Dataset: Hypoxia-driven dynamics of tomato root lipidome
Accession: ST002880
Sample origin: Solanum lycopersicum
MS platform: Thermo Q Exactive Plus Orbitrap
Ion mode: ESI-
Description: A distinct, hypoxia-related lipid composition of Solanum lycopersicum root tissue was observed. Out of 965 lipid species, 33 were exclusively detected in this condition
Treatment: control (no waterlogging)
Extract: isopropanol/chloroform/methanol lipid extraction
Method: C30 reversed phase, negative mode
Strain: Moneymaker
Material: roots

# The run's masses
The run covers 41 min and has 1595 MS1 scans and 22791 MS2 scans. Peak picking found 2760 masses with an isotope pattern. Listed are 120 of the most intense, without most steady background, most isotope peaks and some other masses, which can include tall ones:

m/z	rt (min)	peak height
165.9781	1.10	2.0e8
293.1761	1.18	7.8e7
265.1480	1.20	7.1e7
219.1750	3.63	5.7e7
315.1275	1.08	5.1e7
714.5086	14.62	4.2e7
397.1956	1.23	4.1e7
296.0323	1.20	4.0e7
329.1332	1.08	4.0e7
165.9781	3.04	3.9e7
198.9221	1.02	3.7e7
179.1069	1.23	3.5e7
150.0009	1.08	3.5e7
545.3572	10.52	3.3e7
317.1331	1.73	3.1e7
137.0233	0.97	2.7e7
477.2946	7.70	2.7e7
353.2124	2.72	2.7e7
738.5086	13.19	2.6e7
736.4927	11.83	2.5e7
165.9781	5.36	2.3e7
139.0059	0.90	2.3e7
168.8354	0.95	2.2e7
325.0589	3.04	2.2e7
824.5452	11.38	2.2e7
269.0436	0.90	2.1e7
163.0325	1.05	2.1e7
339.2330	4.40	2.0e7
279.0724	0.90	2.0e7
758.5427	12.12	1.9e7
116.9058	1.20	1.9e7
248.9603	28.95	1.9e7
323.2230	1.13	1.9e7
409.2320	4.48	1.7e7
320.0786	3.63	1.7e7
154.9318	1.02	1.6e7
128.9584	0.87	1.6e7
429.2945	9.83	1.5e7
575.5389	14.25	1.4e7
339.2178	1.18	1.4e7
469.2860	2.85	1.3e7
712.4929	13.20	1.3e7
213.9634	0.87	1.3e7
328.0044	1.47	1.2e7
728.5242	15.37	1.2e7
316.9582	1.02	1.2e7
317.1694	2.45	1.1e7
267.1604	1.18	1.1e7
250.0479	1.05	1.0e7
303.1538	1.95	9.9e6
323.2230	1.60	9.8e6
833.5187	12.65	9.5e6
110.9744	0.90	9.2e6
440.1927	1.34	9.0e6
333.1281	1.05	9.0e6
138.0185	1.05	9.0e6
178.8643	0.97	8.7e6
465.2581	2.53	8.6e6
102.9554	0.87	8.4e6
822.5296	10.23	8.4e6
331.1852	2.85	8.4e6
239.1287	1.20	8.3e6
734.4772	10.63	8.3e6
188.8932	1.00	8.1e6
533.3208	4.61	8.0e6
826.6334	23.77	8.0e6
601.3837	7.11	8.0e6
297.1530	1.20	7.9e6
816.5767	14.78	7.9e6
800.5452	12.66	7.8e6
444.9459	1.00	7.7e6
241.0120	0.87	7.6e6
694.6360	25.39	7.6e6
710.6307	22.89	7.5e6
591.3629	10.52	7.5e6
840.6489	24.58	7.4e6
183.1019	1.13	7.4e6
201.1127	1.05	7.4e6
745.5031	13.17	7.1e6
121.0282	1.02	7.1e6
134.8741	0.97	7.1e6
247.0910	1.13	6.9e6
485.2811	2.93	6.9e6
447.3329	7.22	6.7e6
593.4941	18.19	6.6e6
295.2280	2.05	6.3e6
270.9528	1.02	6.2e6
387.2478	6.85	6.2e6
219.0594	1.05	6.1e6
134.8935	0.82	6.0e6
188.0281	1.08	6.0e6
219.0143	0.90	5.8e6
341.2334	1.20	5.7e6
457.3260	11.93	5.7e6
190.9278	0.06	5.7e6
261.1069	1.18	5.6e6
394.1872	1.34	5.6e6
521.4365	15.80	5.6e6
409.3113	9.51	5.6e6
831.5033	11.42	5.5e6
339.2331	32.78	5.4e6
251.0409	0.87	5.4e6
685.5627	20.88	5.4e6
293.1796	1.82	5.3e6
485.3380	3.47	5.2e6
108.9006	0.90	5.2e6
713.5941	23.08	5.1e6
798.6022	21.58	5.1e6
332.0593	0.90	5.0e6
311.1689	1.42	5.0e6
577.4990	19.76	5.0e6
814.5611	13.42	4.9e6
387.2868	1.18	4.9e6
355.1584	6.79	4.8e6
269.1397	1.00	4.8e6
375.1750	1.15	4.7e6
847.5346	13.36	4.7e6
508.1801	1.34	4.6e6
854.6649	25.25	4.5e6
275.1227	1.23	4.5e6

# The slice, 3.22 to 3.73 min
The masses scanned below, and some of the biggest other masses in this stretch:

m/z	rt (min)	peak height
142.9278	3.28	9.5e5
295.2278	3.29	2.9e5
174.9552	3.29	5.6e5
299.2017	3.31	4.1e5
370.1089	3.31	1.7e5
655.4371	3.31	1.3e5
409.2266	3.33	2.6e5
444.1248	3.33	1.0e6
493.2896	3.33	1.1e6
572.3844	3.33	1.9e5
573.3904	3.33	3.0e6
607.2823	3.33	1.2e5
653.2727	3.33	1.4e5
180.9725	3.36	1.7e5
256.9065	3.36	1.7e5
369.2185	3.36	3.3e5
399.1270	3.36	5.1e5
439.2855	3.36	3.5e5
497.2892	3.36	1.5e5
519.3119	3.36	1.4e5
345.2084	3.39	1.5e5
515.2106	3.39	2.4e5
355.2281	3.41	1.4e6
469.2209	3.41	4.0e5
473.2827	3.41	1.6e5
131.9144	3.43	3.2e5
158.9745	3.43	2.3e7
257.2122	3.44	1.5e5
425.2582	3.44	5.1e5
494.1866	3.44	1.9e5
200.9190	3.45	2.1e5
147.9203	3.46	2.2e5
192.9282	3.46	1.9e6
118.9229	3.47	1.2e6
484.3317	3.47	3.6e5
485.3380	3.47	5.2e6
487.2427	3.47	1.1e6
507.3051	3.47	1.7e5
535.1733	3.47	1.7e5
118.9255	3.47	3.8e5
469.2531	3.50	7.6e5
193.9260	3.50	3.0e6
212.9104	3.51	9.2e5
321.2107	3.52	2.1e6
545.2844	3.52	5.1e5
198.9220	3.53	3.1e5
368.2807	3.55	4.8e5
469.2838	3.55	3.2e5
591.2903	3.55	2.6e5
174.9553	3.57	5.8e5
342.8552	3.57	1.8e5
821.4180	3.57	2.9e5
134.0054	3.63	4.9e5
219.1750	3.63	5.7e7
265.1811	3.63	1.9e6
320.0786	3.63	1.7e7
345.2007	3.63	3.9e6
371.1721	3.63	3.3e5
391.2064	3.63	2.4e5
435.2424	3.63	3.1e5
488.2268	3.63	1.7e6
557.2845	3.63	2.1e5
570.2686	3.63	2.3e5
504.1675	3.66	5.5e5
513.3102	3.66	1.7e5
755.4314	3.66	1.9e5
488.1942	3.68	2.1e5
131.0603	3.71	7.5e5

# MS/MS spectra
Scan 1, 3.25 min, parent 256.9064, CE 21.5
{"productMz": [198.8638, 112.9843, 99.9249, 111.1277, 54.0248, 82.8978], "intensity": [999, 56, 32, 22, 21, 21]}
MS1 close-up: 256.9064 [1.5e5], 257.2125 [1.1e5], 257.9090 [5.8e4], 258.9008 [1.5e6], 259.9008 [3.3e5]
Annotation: Reads as inorganic or metal-containing ion. A better scan would help confirm this. Estimated probability 0.78.

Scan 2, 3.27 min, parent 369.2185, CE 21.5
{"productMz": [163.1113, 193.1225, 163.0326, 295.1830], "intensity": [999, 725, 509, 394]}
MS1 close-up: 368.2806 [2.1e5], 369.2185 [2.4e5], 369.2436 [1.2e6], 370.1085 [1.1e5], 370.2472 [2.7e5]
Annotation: Tentative composition C22H29N2O3-. A better scan would help confirm this. The spectrum may be mixed.

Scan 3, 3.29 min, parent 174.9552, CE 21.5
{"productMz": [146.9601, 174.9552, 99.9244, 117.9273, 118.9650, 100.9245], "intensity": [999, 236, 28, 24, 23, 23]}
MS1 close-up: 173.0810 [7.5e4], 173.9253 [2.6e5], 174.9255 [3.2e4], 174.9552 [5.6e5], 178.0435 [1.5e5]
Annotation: Reads as inorganic or metal-containing ion. Estimated probability 0.80.

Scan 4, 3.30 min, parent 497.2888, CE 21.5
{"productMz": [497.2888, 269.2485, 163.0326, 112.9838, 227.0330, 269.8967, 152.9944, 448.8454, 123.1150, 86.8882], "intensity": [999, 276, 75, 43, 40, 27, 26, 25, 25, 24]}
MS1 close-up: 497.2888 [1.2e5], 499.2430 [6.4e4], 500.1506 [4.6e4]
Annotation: LPG 17:0, C23H47O9P, [M-H]-; lysophosphatidylglycerol by its class-specific fragments. The spectrum gives chain length, not branching or attachment site.
Peaks: 497.2888 = C23H46O9P- (precursor) | 269.2485 = C17H33O2- | 227.0330 = C6H12O7P-

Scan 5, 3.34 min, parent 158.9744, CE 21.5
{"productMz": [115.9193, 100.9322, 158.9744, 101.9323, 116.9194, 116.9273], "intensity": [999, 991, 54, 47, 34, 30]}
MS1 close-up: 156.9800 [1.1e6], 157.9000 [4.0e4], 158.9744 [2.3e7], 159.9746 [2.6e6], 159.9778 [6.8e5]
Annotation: Reads as inorganic or metal-containing ion. Estimated probability 0.80.

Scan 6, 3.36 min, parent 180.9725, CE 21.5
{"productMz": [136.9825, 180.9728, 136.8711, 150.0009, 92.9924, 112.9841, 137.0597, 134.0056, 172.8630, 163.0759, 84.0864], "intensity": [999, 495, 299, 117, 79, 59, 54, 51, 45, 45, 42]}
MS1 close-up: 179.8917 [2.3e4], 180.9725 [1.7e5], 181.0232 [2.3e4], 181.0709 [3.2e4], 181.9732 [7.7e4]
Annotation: Reads as inorganic or metal-containing ion. Estimated probability 0.80.

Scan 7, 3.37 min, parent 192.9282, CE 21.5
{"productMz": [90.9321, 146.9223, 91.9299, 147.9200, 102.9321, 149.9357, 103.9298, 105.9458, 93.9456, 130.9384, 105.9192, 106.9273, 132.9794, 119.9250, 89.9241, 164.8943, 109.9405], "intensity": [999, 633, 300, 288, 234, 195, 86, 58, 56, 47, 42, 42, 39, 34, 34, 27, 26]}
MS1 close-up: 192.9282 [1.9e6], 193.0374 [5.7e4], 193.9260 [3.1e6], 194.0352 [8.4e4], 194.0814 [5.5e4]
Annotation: Reads as inorganic or metal-containing ion. Estimated probability 0.80.

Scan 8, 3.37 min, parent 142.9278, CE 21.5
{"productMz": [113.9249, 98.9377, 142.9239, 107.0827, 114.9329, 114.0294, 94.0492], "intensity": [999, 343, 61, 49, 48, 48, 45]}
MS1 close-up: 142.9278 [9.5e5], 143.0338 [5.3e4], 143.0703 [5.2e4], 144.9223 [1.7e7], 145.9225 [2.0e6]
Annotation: Reads as inorganic or metal-containing ion. A better scan would help confirm this. Estimated probability 0.78.

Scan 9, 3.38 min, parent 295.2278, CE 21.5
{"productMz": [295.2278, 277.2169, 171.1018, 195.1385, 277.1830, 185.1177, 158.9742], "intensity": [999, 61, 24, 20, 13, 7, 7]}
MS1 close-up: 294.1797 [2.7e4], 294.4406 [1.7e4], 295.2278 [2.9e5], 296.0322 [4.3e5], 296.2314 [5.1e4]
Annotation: Likely formula C18H32O3 ([M-H]-, ion C18H31O3-). Estimated probability 0.96. Class: Fatty Acyls.
Peaks: 295.2278 = C18H31O3- (precursor) | 277.2169 = C18H29O2- (loss of H2O) | 195.1385 = C12H19O2- | 185.1177 = C10H17O3- | 171.1018 = C9H15O3-

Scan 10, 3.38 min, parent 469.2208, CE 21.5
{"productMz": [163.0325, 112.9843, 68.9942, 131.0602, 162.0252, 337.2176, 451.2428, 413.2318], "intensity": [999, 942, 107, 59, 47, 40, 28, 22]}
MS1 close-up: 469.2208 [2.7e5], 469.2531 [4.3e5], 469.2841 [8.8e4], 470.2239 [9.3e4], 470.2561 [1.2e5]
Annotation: Ion formula C25H32F3O5-; adduct and structure open. This ion alone may not settle the call. The spectrum may be mixed.

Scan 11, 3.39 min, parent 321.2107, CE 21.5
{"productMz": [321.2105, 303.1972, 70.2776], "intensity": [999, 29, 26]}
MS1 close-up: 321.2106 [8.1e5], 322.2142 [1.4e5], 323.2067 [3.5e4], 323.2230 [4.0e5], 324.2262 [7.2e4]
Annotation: Tentative composition C16H33O4S-. A better scan would help confirm this.

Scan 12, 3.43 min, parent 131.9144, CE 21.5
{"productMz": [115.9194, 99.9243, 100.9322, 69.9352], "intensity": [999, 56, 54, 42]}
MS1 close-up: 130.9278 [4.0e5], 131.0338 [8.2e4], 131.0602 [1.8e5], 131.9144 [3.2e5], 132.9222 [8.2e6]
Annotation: Reads as inorganic or metal-containing ion. A better scan would help confirm this. Estimated probability 0.78.

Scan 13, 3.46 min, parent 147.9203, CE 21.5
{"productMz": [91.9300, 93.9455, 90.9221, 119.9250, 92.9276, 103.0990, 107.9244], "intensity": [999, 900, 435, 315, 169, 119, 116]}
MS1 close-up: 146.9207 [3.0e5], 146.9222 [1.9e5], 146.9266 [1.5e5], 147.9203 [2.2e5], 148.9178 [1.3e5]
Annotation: Reads as inorganic or metal-containing ion. Estimated probability 0.80.

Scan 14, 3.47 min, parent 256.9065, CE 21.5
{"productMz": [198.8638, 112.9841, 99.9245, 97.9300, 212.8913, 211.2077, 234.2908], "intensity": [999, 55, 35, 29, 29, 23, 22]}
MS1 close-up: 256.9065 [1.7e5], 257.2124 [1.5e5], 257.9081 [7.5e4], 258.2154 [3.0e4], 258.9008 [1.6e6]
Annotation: Reads as inorganic or metal-containing ion. A better scan would help confirm this. Estimated probability 0.78. The spectrum may be mixed.

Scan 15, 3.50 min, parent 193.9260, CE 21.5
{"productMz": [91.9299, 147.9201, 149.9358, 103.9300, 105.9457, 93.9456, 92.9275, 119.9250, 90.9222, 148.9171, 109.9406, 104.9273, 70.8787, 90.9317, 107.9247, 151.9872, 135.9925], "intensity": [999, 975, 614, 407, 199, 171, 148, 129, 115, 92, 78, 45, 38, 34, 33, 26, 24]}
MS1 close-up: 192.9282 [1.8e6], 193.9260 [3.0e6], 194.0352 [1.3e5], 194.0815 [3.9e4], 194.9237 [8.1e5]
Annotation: Reads as inorganic or metal-containing ion. Estimated probability 0.80.

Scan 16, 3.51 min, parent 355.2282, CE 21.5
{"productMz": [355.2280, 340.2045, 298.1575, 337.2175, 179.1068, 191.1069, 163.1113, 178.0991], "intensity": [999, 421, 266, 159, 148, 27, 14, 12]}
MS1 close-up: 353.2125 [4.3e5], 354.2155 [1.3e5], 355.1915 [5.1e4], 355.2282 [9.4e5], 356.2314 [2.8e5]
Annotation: Ion formula C23H31O3-; adduct and structure open. Estimated probability 1.00. Class: Benzene and substituted derivatives.
Peaks: 355.2280 = C23H31O3- (precursor) | 340.2045 = C22H28O3-• | 337.2175 = C23H29O2- (loss of H2O) | 298.1575 = C19H22O3-• | 191.1069 = C12H15O2- | 179.1068 = C11H15O2-

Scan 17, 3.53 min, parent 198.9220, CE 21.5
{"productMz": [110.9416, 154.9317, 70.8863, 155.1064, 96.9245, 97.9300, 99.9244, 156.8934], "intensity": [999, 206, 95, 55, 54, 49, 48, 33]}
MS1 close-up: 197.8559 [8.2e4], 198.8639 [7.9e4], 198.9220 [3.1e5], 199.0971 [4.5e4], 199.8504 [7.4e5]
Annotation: Reads as inorganic or metal-containing ion. Estimated probability 0.80.

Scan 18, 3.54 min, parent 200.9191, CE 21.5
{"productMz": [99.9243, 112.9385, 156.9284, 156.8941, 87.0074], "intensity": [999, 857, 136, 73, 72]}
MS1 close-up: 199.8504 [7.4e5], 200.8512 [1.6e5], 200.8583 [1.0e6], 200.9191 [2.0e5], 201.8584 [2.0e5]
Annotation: Reads as inorganic or metal-containing ion. Estimated probability 0.80. The spectrum may be mixed.

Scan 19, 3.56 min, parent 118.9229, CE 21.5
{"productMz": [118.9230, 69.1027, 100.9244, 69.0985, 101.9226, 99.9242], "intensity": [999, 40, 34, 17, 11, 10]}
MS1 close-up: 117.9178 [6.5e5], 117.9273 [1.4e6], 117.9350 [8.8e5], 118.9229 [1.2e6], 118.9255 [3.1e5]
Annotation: Reads as inorganic or metal-containing ion. A better scan would help confirm this. Estimated probability 0.78.

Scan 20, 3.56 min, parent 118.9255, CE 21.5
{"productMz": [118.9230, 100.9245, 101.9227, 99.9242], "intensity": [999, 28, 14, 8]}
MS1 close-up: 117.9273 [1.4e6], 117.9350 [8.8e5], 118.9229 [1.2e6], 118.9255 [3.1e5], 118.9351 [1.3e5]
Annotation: Reads as inorganic or metal-containing ion. Estimated probability 0.80.

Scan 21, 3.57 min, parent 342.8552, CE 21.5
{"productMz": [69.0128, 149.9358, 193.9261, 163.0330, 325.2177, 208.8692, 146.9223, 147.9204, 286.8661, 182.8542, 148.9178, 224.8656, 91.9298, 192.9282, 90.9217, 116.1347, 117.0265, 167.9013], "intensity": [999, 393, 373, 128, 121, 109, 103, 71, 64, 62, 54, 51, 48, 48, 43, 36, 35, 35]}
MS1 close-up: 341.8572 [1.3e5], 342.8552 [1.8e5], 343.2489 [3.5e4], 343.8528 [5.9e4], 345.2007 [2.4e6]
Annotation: Reads as inorganic or metal-containing ion. Estimated probability 0.80.

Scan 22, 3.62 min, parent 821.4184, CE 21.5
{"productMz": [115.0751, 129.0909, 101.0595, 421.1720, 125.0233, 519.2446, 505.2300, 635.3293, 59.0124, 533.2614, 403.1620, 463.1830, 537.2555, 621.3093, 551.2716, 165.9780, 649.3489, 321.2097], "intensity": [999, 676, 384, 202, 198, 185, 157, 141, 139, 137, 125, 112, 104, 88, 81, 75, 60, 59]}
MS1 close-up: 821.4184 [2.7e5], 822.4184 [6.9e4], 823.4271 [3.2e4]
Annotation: Tentative composition C39H65O18-.

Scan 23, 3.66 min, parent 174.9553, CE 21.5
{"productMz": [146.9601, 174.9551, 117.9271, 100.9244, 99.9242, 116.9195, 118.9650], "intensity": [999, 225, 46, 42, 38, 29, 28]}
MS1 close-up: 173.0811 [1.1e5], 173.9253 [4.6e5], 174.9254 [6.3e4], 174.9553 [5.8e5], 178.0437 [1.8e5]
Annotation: Reads as inorganic or metal-containing ion. Estimated probability 0.80.

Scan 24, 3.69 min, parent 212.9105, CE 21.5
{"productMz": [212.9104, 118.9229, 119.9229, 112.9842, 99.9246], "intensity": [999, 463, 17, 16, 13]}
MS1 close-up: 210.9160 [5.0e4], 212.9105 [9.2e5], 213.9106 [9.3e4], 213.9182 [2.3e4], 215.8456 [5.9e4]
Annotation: Reads as inorganic or metal-containing ion. Estimated probability 0.80.

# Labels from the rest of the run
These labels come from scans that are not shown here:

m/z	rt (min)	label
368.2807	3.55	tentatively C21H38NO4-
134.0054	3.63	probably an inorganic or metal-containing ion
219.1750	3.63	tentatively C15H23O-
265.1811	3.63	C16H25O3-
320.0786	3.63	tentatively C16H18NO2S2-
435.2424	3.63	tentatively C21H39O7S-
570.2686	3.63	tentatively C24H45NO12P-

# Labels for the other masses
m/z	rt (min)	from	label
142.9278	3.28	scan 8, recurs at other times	probably an inorganic or metal-containing ion (perhaps background, or a peak's tail)
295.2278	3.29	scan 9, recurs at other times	probably C18H32O3 [M-H]- (perhaps background, or a peak's tail)
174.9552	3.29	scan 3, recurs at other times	probably an inorganic or metal-containing ion (perhaps background, or a peak's tail)
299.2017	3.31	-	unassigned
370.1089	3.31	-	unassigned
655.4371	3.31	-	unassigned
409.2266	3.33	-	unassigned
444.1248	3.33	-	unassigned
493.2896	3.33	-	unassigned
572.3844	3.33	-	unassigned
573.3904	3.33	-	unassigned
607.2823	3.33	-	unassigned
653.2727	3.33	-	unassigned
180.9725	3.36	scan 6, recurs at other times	probably an inorganic or metal-containing ion (perhaps background, or a peak's tail)
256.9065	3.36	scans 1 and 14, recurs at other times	probably an inorganic or metal-containing ion (perhaps background, or a peak's tail)
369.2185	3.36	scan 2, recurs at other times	tentatively C22H29N2O3- (the spectrum may be mixed) (perhaps background, or a peak's tail)
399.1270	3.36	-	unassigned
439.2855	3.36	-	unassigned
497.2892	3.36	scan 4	LPG 17:0, C23H47O9P [M-H]-
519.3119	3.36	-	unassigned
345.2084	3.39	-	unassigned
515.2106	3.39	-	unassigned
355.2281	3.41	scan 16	C23H31O3-
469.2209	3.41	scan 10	probably C25H32F3O5- (the spectrum may be mixed)
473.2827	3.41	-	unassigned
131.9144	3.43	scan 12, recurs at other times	probably an inorganic or metal-containing ion (perhaps background, or a peak's tail)
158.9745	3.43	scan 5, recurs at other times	probably an inorganic or metal-containing ion (perhaps background, or a peak's tail)
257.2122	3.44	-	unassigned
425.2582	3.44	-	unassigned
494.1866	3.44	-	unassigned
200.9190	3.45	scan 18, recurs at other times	probably an inorganic or metal-containing ion (perhaps background, or a peak's tail)
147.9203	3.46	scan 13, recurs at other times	probably an inorganic or metal-containing ion (perhaps background, or a peak's tail)
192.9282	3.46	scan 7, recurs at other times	probably an inorganic or metal-containing ion (perhaps background, or a peak's tail)
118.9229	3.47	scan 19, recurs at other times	probably an inorganic or metal-containing ion (perhaps background, or a peak's tail)
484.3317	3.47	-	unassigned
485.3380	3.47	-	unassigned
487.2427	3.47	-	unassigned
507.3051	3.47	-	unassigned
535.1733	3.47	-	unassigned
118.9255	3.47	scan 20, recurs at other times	probably an inorganic or metal-containing ion (perhaps background, or a peak's tail)
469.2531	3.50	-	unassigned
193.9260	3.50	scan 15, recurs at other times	probably an inorganic or metal-containing ion (perhaps background, or a peak's tail)
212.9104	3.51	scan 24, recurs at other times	probably an inorganic or metal-containing ion (perhaps background, or a peak's tail)
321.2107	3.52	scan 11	tentatively C16H33O4S-
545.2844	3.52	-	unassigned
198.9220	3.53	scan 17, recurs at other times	probably an inorganic or metal-containing ion (perhaps background, or a peak's tail)
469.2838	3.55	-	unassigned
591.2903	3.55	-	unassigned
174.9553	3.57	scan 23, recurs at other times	probably an inorganic or metal-containing ion (perhaps background, or a peak's tail)
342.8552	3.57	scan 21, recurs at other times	probably an inorganic or metal-containing ion (perhaps background, or a peak's tail)
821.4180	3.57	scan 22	tentatively C39H65O18-
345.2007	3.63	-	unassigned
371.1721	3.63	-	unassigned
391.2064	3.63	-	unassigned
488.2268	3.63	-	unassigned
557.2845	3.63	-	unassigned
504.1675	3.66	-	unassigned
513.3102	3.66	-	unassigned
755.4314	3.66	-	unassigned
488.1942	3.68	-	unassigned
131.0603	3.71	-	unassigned